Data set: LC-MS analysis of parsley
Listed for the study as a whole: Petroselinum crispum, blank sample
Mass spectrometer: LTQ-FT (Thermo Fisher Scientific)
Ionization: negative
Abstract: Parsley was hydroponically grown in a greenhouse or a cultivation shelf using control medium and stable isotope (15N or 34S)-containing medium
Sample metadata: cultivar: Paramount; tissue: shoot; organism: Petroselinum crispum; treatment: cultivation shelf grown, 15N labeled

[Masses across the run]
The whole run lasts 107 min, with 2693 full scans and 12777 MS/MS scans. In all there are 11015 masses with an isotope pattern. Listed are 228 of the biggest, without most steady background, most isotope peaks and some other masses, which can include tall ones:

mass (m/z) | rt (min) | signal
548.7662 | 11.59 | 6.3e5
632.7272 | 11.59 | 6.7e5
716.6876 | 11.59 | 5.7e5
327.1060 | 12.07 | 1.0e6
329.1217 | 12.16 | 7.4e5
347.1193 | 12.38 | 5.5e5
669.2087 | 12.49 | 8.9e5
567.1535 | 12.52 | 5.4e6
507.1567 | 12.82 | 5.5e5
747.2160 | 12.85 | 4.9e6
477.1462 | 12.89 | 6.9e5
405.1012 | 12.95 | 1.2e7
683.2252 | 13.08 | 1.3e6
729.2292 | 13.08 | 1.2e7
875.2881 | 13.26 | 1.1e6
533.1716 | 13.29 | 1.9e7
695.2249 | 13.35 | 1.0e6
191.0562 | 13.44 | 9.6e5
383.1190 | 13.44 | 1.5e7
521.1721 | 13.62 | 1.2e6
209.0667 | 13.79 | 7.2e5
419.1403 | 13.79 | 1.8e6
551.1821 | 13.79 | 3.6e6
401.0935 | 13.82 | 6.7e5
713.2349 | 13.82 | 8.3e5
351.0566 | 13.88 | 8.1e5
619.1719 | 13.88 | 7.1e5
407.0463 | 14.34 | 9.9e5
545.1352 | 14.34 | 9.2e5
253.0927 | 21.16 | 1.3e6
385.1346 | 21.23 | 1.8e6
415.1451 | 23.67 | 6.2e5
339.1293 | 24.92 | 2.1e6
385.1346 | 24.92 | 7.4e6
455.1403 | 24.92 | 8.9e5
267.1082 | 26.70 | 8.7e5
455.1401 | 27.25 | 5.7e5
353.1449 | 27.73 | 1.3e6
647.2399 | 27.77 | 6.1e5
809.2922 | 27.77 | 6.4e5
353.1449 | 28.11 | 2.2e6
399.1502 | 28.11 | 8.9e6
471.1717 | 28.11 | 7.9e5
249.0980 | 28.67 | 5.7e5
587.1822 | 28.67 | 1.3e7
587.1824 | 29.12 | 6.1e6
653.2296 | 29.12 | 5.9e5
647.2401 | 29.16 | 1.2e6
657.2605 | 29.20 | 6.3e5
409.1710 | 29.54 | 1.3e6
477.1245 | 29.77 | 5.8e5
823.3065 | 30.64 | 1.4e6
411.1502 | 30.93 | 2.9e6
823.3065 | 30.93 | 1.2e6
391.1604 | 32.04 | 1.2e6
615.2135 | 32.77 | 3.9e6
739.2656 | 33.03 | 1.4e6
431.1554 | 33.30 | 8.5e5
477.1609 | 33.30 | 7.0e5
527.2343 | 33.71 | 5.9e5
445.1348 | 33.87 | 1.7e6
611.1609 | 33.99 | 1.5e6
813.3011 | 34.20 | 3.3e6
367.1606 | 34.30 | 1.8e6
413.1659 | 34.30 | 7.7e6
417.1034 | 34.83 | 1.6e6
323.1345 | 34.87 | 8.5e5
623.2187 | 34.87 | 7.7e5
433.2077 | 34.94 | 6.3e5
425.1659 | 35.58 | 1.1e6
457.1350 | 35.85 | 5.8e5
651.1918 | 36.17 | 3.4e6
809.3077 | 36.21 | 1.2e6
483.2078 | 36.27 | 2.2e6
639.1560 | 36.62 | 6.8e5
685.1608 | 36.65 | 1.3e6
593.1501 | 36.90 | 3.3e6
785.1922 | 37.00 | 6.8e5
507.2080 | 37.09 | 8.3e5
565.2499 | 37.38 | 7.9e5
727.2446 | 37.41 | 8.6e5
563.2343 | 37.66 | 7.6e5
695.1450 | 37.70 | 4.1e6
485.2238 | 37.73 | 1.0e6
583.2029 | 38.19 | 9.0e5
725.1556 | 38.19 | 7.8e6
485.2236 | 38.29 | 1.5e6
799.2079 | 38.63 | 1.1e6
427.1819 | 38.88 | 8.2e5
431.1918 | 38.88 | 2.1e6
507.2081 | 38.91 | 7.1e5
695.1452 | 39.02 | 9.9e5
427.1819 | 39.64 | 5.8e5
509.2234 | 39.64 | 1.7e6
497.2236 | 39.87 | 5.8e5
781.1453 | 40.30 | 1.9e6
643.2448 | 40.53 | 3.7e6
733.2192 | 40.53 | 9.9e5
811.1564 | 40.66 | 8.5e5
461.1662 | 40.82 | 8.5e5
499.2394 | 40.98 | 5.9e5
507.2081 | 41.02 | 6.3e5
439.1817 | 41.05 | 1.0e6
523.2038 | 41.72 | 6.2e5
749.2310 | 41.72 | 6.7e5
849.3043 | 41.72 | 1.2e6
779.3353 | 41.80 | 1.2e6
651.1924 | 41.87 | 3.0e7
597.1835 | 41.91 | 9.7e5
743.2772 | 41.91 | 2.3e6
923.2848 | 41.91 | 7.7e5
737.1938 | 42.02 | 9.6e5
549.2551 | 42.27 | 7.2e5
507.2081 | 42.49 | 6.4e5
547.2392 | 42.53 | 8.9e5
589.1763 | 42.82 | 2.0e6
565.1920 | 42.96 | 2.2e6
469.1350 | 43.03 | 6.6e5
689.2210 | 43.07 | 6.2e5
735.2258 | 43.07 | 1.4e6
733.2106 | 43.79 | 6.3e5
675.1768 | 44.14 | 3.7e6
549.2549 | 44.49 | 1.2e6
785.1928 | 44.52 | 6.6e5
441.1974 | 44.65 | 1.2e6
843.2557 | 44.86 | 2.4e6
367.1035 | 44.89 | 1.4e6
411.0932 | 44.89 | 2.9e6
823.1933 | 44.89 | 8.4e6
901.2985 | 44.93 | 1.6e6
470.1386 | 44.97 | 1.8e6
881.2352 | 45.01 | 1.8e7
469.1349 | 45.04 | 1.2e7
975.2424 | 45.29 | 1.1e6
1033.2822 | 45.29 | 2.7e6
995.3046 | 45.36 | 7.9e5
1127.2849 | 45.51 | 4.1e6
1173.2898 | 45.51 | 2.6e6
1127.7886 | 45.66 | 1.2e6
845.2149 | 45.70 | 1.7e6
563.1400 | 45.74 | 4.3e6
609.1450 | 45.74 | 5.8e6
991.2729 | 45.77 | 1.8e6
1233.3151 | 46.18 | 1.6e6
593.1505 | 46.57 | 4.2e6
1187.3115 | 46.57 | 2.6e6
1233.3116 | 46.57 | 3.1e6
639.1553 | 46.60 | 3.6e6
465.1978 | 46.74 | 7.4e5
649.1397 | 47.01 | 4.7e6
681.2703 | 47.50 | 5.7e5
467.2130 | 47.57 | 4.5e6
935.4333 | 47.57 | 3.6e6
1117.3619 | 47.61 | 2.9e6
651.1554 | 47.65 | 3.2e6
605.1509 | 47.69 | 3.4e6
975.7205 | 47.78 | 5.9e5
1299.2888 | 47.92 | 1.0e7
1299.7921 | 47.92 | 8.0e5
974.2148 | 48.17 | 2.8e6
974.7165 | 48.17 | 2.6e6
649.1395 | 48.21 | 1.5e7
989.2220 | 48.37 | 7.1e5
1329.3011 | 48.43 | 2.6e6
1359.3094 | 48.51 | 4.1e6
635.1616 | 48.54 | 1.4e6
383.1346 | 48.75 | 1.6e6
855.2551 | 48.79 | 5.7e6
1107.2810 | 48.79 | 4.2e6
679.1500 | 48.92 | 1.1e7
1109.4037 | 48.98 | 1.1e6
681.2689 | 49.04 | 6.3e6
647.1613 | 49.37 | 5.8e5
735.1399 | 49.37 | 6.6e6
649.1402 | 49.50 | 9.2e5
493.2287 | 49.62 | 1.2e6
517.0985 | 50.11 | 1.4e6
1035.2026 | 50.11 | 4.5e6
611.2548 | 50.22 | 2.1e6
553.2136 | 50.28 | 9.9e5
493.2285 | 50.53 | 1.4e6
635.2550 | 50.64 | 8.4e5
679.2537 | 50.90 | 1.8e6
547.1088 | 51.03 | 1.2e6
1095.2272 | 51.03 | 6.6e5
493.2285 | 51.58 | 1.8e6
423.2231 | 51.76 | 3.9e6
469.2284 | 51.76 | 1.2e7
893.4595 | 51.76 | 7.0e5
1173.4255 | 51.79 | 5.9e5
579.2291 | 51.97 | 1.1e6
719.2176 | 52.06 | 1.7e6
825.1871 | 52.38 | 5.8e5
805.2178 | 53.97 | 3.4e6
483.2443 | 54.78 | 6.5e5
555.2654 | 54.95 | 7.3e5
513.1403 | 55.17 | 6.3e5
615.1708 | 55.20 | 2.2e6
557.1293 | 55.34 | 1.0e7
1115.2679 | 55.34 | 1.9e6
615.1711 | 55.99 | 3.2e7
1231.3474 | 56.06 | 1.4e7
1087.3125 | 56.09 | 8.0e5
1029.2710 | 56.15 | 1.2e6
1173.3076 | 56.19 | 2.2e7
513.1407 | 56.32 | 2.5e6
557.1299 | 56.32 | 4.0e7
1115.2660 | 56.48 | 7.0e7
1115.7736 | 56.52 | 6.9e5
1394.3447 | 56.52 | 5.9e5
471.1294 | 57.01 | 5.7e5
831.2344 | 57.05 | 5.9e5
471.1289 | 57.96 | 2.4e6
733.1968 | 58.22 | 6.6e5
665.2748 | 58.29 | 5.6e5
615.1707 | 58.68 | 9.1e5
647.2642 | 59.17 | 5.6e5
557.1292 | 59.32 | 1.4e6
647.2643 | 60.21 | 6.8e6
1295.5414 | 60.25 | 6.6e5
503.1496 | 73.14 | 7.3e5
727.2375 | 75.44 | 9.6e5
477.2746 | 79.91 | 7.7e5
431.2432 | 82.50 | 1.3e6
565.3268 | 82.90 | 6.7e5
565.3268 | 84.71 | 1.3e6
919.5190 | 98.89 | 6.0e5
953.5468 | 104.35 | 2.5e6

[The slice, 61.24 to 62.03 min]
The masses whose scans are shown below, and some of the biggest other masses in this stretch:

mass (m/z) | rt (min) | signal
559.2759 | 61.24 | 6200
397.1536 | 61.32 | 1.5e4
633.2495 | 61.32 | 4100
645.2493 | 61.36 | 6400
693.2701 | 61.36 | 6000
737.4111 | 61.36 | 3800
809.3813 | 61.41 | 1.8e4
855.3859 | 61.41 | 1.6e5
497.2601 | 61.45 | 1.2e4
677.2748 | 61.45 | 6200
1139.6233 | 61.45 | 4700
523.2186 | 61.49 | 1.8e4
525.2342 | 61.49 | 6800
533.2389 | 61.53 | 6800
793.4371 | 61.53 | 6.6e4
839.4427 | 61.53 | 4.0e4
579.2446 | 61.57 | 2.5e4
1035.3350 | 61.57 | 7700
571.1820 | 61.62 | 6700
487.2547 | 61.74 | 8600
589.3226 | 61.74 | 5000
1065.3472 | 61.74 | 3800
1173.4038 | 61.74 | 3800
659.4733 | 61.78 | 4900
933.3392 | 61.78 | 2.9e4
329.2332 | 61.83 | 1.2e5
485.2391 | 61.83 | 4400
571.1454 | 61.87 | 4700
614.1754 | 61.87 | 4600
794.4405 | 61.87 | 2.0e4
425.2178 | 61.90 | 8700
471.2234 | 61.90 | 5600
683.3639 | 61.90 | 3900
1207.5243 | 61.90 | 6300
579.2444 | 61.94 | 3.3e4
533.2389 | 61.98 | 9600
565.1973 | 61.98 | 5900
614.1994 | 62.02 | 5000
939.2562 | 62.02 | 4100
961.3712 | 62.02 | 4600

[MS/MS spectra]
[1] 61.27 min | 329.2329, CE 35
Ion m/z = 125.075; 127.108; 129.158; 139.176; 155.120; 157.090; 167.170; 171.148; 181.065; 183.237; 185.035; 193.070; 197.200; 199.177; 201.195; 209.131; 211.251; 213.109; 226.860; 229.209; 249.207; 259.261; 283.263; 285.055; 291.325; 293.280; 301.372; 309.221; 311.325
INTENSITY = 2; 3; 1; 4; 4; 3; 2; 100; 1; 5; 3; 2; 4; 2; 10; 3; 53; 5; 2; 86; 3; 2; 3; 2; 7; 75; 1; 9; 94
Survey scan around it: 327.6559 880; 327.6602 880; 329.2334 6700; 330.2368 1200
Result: Tentative composition C18H33O5-. Much of the strong signal is not assigned to this ion.

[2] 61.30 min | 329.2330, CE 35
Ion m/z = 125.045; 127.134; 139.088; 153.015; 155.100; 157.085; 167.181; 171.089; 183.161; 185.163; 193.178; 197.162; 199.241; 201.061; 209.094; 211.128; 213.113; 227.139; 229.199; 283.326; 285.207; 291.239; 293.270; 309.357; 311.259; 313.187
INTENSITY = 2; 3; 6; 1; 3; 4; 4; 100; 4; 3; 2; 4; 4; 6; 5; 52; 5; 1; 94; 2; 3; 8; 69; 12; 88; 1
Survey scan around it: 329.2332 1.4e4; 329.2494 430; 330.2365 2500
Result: Tentative composition C18H33O5-. Much of the strong signal is not assigned to this ion.

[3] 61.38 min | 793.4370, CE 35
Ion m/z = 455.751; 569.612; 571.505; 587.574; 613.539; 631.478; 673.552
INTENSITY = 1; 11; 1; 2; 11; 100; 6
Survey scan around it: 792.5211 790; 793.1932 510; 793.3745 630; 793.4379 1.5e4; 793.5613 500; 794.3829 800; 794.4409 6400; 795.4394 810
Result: Tentative composition C42H65O14-. This ion alone may not settle the call. Much of the strong signal is not assigned to this ion.

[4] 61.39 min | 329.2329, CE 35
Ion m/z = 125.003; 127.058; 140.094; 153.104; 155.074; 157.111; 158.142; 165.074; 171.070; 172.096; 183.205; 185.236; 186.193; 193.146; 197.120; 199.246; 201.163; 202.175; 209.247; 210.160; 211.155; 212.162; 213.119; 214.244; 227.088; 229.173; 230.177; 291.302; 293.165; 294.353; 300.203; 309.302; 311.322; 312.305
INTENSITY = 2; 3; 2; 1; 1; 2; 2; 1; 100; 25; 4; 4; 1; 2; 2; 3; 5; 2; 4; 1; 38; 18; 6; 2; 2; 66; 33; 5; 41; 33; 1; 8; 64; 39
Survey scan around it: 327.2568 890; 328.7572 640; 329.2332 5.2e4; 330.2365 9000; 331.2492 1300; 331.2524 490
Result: Tentative composition C18H33O5-. Much of the strong signal is not assigned to this ion.

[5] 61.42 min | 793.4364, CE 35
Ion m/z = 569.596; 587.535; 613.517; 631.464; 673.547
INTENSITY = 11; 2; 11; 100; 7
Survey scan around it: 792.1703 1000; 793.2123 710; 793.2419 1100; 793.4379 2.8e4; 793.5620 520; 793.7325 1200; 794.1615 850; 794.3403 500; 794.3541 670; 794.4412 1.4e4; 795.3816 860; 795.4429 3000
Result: Tentative composition C42H65O14-. This ion alone may not settle the call.

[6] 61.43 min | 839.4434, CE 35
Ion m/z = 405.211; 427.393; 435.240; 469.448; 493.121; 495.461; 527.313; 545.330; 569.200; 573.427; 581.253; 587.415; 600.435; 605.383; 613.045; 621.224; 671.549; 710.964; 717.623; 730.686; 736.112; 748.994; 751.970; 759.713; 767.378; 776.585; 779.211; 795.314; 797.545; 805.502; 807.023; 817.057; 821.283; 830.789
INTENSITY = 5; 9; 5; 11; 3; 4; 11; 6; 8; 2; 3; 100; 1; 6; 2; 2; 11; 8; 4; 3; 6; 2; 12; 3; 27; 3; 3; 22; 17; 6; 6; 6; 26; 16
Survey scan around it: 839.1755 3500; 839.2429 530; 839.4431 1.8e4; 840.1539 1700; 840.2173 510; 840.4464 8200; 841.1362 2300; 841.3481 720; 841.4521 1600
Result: Tentative composition C43H67O16-. This scan alone may not settle the call. Much of the strong signal is not assigned to this ion.

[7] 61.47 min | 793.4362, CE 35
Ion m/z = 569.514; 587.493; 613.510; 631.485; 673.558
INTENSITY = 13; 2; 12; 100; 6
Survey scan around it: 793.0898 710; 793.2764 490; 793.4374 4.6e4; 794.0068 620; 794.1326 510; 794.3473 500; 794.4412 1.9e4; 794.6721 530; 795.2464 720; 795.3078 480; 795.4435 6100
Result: Tentative composition C42H65O14-. This ion alone may not settle the call. Much of the strong signal is not assigned to this ion.

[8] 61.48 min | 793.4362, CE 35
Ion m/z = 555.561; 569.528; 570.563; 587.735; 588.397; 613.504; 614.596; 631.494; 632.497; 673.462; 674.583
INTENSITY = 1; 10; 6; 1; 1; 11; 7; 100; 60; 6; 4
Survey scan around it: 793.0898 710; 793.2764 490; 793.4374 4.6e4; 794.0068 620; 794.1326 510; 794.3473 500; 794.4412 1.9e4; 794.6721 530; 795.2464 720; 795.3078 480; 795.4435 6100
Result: Tentative composition C42H65O14-. This ion alone may not settle the call. Much of the strong signal is not assigned to this ion.

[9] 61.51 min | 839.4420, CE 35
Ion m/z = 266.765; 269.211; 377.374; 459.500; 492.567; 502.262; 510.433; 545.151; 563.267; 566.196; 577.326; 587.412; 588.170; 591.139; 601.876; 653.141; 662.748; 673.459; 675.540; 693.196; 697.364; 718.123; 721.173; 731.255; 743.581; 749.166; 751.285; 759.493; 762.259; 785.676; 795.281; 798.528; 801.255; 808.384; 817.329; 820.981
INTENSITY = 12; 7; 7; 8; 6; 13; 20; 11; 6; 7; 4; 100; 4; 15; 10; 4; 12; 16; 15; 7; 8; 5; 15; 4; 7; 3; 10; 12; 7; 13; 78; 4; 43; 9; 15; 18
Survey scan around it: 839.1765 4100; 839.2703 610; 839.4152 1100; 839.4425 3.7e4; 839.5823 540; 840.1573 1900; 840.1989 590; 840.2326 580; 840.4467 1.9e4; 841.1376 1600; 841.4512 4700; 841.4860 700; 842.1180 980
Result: Tentative composition C43H67O16-. This scan alone may not settle the call. Much of the strong signal is not assigned to this ion.

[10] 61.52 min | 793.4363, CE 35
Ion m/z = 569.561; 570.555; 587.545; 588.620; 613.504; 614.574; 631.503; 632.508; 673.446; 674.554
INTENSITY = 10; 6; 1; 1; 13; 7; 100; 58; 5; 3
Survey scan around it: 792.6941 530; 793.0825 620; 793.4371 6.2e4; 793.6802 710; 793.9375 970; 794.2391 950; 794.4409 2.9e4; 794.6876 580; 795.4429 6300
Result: Tentative composition C42H65O14-. This ion alone may not settle the call. Much of the strong signal is not assigned to this ion.

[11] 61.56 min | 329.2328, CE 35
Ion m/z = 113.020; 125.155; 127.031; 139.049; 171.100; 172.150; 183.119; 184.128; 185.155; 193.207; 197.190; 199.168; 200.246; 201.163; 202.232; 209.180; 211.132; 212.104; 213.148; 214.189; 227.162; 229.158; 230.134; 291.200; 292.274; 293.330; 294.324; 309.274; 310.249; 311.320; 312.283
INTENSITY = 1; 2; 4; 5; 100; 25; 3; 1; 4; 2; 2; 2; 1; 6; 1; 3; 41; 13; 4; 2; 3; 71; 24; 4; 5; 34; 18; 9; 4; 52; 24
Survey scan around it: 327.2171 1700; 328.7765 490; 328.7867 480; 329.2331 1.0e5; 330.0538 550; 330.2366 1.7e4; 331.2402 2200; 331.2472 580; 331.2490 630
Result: Tentative composition C18H33O5-. Much of the strong signal is not assigned to this ion.

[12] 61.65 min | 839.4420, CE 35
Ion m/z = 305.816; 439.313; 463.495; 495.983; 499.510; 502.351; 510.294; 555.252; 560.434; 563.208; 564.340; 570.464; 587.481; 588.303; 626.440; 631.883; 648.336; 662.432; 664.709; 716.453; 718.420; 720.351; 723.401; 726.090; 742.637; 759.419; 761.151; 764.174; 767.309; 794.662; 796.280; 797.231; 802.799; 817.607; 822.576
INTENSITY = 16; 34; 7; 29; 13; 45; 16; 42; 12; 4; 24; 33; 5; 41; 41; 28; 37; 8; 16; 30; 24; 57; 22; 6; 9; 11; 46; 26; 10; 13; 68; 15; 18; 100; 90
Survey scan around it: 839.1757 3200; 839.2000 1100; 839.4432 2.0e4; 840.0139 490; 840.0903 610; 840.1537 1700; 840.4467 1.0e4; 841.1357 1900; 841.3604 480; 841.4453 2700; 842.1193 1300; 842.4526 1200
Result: Tentative composition C43H67O16-. This scan alone may not settle the call. Much of the strong signal is not assigned to this ion.

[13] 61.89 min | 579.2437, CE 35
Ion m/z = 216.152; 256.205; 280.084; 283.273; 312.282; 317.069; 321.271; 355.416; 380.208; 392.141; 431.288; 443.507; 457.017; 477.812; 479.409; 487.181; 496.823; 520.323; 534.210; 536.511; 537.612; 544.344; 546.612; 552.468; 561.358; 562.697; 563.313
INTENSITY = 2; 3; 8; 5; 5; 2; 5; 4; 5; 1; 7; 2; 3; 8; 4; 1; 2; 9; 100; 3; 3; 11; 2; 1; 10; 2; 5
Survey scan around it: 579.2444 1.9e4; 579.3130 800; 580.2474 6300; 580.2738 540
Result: Tentative composition C29H39O12-. Confidence 0.54.
Annotated peaks:
- 534.210 C27H34O11-•

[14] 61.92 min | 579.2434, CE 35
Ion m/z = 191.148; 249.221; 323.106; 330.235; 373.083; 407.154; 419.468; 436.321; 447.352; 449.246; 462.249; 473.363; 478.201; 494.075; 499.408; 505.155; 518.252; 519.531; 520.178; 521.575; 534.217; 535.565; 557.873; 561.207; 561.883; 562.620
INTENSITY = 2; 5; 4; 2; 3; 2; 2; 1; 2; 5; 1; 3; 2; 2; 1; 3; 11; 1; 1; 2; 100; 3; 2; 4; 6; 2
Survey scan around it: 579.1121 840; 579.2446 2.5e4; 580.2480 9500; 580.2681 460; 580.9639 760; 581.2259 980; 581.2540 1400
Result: Tentative composition C29H39O12-. This scan alone may not settle the call. Much of the strong signal is not assigned to this ion.

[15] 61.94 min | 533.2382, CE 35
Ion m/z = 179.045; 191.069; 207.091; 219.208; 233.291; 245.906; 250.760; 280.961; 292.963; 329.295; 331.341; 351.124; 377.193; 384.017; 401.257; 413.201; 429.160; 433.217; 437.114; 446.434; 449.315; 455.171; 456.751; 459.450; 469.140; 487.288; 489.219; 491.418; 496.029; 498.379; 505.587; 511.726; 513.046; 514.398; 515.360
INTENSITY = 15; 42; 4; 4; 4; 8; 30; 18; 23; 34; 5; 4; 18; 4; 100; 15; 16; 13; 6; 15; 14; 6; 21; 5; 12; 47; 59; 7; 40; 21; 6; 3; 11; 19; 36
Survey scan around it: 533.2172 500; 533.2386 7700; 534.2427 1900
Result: Tentative composition C28H37O10-. This ion alone may not settle the call. Much of the strong signal is not assigned to this ion.

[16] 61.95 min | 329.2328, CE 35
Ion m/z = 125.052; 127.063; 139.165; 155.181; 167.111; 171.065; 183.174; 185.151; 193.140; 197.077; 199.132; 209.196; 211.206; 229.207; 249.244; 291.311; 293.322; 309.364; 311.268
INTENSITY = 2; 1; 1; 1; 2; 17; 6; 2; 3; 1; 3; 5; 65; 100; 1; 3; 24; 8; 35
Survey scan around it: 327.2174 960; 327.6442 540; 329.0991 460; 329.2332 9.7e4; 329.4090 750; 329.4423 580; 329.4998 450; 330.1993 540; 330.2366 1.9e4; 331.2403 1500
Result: Tentative composition C18H33O5-. Much of the strong signal is not assigned to this ion.

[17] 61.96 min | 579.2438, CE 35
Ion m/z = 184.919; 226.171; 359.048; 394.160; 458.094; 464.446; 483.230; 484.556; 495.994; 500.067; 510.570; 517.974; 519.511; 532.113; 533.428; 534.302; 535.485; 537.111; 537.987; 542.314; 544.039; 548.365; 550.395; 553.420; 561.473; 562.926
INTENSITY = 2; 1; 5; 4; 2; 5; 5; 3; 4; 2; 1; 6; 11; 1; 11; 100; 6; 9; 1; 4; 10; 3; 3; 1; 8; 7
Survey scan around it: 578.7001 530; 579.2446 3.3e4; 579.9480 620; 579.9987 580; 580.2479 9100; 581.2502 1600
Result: Tentative composition C29H39O12-. This scan alone may not settle the call. Much of the strong signal is not assigned to this ion.

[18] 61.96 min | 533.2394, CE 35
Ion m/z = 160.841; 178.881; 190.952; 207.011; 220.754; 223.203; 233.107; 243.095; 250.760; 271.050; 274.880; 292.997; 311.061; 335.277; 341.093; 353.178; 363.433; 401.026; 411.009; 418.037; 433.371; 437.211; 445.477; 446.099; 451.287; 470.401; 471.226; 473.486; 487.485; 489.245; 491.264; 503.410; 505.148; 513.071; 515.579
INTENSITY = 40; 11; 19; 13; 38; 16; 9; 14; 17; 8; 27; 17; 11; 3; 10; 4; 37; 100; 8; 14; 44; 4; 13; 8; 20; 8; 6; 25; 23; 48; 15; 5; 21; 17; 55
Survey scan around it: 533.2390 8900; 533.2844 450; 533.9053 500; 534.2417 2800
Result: Tentative composition C28H37O10-. This ion alone may not settle the call. Much of the strong signal is not assigned to this ion.

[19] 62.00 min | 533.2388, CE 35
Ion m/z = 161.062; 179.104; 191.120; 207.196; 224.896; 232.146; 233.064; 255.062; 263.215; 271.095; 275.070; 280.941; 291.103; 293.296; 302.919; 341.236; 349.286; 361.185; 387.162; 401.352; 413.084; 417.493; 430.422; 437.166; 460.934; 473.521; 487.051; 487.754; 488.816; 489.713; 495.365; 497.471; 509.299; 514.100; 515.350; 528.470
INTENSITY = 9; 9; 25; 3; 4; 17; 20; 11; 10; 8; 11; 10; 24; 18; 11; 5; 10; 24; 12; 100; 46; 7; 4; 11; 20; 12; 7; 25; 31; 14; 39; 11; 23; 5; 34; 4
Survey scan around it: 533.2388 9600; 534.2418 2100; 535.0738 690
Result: Tentative composition C28H37O10-. This ion alone may not settle the call. Much of the strong signal is not assigned to this ion.

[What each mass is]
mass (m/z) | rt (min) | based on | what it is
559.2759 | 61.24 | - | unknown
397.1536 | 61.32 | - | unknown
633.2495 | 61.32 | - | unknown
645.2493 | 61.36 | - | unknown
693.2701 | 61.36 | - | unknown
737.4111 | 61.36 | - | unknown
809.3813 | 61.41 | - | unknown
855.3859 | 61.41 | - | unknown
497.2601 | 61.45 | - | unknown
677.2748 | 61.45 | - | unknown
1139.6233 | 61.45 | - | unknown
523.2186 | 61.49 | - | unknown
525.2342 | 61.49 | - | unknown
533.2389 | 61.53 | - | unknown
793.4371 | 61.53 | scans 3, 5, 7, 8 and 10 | tentatively C42H65O14- (the spectrum may be mixed)
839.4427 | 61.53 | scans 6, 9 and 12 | tentatively C43H67O16- (the spectrum may be mixed)
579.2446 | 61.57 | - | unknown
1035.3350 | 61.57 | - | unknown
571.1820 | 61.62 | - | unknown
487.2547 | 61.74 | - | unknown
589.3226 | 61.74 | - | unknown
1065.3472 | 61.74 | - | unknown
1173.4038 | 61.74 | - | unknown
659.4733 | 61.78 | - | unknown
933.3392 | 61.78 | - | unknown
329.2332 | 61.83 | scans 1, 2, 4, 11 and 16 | tentatively C18H33O5- (the spectrum may be mixed)
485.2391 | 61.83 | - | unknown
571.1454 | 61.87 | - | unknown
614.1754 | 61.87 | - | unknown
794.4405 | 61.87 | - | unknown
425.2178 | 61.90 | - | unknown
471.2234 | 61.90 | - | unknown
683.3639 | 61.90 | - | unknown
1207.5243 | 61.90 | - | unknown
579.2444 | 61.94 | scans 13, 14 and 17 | tentatively C29H39O12-
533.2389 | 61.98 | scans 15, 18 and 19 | tentatively C28H37O10- (the spectrum may be mixed)
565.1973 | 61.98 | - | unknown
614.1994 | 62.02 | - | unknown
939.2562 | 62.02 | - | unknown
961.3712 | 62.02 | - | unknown